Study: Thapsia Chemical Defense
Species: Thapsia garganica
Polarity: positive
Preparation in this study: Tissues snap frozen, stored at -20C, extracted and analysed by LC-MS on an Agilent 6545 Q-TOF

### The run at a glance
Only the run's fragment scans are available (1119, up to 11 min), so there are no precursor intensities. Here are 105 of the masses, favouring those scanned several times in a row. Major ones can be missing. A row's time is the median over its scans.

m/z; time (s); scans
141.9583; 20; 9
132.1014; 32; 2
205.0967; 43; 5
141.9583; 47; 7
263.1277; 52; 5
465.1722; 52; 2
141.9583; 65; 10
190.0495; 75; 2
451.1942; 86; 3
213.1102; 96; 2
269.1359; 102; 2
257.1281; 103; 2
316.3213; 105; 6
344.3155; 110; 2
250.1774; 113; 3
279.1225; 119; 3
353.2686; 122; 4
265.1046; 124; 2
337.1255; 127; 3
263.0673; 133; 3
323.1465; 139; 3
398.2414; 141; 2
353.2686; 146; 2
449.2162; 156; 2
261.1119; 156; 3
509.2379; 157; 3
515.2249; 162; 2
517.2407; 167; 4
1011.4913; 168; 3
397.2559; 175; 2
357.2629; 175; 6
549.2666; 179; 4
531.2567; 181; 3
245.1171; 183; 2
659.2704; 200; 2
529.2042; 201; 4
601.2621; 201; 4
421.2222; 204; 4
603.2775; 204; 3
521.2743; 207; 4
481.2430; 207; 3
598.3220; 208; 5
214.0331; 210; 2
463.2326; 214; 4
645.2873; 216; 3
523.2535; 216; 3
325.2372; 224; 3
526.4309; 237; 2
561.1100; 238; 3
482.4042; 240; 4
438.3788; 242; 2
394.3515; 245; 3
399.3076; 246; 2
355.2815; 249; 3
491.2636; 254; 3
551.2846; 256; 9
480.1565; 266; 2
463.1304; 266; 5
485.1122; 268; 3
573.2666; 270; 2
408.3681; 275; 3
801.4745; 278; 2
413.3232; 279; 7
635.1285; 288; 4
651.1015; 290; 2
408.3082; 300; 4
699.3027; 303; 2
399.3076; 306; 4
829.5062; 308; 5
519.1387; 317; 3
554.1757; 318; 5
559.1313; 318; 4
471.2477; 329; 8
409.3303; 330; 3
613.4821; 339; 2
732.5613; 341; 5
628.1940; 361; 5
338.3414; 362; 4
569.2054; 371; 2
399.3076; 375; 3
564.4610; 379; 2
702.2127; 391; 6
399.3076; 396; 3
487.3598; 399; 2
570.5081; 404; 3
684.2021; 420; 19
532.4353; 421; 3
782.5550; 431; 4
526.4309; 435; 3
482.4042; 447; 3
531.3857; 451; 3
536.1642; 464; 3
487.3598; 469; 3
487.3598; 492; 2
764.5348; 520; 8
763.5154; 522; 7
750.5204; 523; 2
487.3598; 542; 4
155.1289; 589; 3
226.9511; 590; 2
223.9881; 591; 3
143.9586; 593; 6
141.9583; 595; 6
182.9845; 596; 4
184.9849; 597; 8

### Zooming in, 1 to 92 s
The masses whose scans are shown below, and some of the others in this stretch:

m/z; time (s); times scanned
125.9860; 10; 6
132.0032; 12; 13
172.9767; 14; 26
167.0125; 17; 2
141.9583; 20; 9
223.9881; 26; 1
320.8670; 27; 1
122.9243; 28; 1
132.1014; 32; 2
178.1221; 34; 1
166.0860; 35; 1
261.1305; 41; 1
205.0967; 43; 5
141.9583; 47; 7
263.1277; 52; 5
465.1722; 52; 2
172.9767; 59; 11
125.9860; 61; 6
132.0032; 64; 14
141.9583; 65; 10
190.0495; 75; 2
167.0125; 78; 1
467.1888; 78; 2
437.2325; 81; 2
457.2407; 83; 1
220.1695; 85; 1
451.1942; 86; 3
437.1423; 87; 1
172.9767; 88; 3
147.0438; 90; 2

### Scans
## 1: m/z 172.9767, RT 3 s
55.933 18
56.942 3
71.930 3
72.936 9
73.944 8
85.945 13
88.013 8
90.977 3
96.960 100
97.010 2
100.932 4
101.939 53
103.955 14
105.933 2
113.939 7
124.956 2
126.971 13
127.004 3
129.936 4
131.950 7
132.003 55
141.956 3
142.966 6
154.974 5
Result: Likely inorganic or metal-containing ion.

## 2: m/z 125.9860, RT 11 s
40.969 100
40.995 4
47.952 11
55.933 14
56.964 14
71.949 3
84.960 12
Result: Likely inorganic or metal-containing ion.

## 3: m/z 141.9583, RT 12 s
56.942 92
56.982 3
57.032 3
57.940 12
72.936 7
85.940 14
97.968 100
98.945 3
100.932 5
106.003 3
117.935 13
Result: Likely inorganic or metal-containing ion.

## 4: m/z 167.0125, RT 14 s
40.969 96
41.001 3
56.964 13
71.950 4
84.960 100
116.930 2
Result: Likely inorganic or metal-containing ion.

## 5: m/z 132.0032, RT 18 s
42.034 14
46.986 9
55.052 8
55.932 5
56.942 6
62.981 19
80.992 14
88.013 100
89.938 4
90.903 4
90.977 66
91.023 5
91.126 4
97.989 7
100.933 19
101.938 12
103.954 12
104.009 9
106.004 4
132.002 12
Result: Likely inorganic or metal-containing ion. A better scan would help confirm this.

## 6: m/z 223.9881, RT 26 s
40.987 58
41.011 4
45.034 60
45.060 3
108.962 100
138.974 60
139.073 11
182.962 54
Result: Likely inorganic or metal-containing ion.

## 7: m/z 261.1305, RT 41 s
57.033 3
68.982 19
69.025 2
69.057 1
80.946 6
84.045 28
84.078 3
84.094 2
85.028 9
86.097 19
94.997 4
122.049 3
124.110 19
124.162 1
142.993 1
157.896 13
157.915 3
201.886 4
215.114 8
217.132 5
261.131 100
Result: By mass alone: 86.097 C5H12N+, 57.033 C3H5O+. Commonly read as 86.097 (leucine or isoleucine immonium), though other structures fit. Formula: undetermined. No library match.

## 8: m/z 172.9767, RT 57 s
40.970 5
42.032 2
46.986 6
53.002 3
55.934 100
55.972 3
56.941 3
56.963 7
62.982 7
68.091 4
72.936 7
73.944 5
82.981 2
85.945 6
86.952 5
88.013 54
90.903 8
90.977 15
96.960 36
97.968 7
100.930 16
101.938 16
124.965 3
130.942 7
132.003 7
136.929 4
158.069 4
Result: Likely inorganic or metal-containing ion.

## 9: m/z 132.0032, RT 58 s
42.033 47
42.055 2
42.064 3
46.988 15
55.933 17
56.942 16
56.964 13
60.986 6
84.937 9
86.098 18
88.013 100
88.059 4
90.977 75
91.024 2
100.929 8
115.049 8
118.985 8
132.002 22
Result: Reads as salt cluster ion (C3H4NO2Na2+). A better scan would help confirm this.

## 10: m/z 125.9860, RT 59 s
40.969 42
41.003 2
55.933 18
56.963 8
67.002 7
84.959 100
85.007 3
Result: Likely inorganic or metal-containing ion.

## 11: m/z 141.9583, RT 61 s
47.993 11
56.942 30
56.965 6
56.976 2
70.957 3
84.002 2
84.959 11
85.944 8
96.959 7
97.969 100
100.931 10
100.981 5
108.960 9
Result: Likely inorganic or metal-containing ion.

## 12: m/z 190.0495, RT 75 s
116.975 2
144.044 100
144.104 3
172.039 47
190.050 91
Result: [M+H]+ of C10H7NO3, probably Kynurenic acid, O=C(O)c1cc(=O)c2ccccc2[nH]1.
Candidates for C10H7NO3 [M+H]+, with the chance of each: Kynurenic acid, O=C(O)c1cc(=O)c2ccccc2[nH]1 (0.78); 8-hydroxy-2-quinolinecarboxylic acid, O=C(O)c1ccc2cccc(O)c2n1 (0.04); not listed (0.18)
Annotated peaks: 144.044 = C9H6NO+; 172.039 = C10H6NO2+; 190.050 = precursor

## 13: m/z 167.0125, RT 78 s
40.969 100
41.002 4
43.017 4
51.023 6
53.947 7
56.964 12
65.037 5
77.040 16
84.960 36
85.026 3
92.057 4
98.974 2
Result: Likely inorganic or metal-containing ion.

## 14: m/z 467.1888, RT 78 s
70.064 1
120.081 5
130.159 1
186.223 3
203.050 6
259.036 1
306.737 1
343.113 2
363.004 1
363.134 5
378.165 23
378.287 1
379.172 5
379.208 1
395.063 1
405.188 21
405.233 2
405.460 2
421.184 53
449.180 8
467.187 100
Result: C21H32NaO10+; most likely C21H32O10 as [M+Na]+. No structure assigned.
Annotated peaks: 405.188 = C20H30NaO7+; 421.184 = C20H30NaO8+; 449.180 = C21H30NaO9+; 467.187 = precursor

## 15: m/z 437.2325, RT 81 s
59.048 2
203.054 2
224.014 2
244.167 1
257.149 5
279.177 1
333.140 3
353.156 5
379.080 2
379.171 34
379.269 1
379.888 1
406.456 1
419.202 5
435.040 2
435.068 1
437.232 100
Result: Ion formula probably C18H38NaO10+. Another ion of the same compound would help confirm this.

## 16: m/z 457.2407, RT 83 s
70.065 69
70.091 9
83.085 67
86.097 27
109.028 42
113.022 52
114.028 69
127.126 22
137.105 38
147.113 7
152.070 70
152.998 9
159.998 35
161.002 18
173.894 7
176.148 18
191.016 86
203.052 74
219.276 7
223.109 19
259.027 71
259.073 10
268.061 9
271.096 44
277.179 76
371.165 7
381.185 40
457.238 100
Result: Neutral losses: C6H12O6 to 277.179. By mass alone: 86.097 C5H12N+, 83.085 C6H11+, 70.065 C4H8N+. Commonly read as 86.097 (leucine or isoleucine immonium), 70.065 (proline immonium), though other structures fit. Formula: undetermined. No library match.

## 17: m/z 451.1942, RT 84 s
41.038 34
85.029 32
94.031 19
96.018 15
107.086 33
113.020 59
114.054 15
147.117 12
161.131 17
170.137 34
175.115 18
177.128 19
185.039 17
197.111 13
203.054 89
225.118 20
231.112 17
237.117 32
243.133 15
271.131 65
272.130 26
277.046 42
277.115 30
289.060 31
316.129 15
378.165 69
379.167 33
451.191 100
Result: Ion formula probably C21H32NaO9+. A better scan would help confirm this.
Annotated peaks: 41.038 = C3H5+; 85.029 = C4H5O2+; 107.086 = C8H11+; 113.020 = C3H6NaO3+; 147.117 = C11H15+; 177.128 = C12H17O+; 203.054 = C8H11O6+; 271.131 = C15H20NaO3+; 451.191 = precursor

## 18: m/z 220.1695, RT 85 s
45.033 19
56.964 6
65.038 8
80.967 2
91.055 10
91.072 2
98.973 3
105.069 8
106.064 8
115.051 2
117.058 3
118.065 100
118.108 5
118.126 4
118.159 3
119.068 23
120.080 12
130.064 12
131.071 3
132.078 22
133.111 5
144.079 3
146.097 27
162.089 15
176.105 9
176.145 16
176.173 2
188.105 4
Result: C14H22NO+; most likely C14H21NO as [M+H]+. No structure assigned. A better scan would help confirm this.
Annotated peaks: 45.033 = C2H5O+; 65.038 = C5H5+; 105.069 = C8H9+; 106.064 = C7H8N+; 118.065 = C8H8N+; 120.080 = C8H10N+; 146.097 = C10H12N+

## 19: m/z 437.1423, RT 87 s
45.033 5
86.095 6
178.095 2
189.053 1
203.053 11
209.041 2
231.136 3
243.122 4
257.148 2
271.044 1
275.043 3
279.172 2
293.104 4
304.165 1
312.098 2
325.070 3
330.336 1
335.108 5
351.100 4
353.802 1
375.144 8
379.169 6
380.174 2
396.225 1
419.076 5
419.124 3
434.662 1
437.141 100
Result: By mass alone: 86.095 C5H12N+, 45.033 C2H5O+. Commonly read as 86.095 (leucine or isoleucine immonium), though other structures fit. Formula: undetermined. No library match.

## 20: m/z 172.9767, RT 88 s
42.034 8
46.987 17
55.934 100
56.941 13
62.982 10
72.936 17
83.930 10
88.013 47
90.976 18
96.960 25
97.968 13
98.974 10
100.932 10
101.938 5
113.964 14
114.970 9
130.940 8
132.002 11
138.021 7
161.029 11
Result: Likely inorganic or metal-containing ion.

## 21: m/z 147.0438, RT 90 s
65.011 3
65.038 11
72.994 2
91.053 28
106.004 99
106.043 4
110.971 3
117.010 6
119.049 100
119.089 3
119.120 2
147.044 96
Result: Composition C9H7O2+; not identified further.
Annotated peaks: 65.038 = C5H5+; 91.053 = C7H7+; 119.049 = C8H7O+; 147.044 = precursor

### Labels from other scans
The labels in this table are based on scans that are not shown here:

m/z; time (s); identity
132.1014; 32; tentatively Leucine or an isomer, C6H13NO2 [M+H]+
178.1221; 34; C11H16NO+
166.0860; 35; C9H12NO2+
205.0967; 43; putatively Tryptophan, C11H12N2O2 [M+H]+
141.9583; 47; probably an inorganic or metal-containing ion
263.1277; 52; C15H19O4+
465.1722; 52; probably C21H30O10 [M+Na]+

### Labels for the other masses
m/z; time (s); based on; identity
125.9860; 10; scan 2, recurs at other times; probably an inorganic or metal-containing ion (perhaps background, or a peak's tail)
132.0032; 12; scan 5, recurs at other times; probably an inorganic or metal-containing ion (perhaps background, or a peak's tail)
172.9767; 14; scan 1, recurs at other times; probably an inorganic or metal-containing ion (perhaps background, or a peak's tail)
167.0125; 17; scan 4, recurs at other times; probably an inorganic or metal-containing ion (perhaps background, or a peak's tail)
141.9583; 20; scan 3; probably an inorganic or metal-containing ion
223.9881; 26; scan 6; probably an inorganic or metal-containing ion
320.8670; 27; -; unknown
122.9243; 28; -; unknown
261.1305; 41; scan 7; unknown
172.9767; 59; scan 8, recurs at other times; probably an inorganic or metal-containing ion (perhaps background, or a peak's tail)
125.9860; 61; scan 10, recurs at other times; probably an inorganic or metal-containing ion (perhaps background, or a peak's tail)
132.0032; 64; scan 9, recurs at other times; probably a salt cluster ion (perhaps background, or a peak's tail)
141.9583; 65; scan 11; probably an inorganic or metal-containing ion
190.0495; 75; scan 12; likely Kynurenic acid, C10H7NO3 [M+H]+
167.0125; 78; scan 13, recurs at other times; probably an inorganic or metal-containing ion (perhaps background, or a peak's tail)
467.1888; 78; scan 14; probably C21H32O10 [M+Na]+
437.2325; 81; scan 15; tentatively C18H38NaO10+
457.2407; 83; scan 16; unknown
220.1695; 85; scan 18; probably C14H21NO [M+H]+
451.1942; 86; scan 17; tentatively C21H32NaO9+
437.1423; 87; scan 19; unknown
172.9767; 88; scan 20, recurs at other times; probably an inorganic or metal-containing ion (perhaps background, or a peak's tail)
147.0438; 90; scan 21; C9H7O2+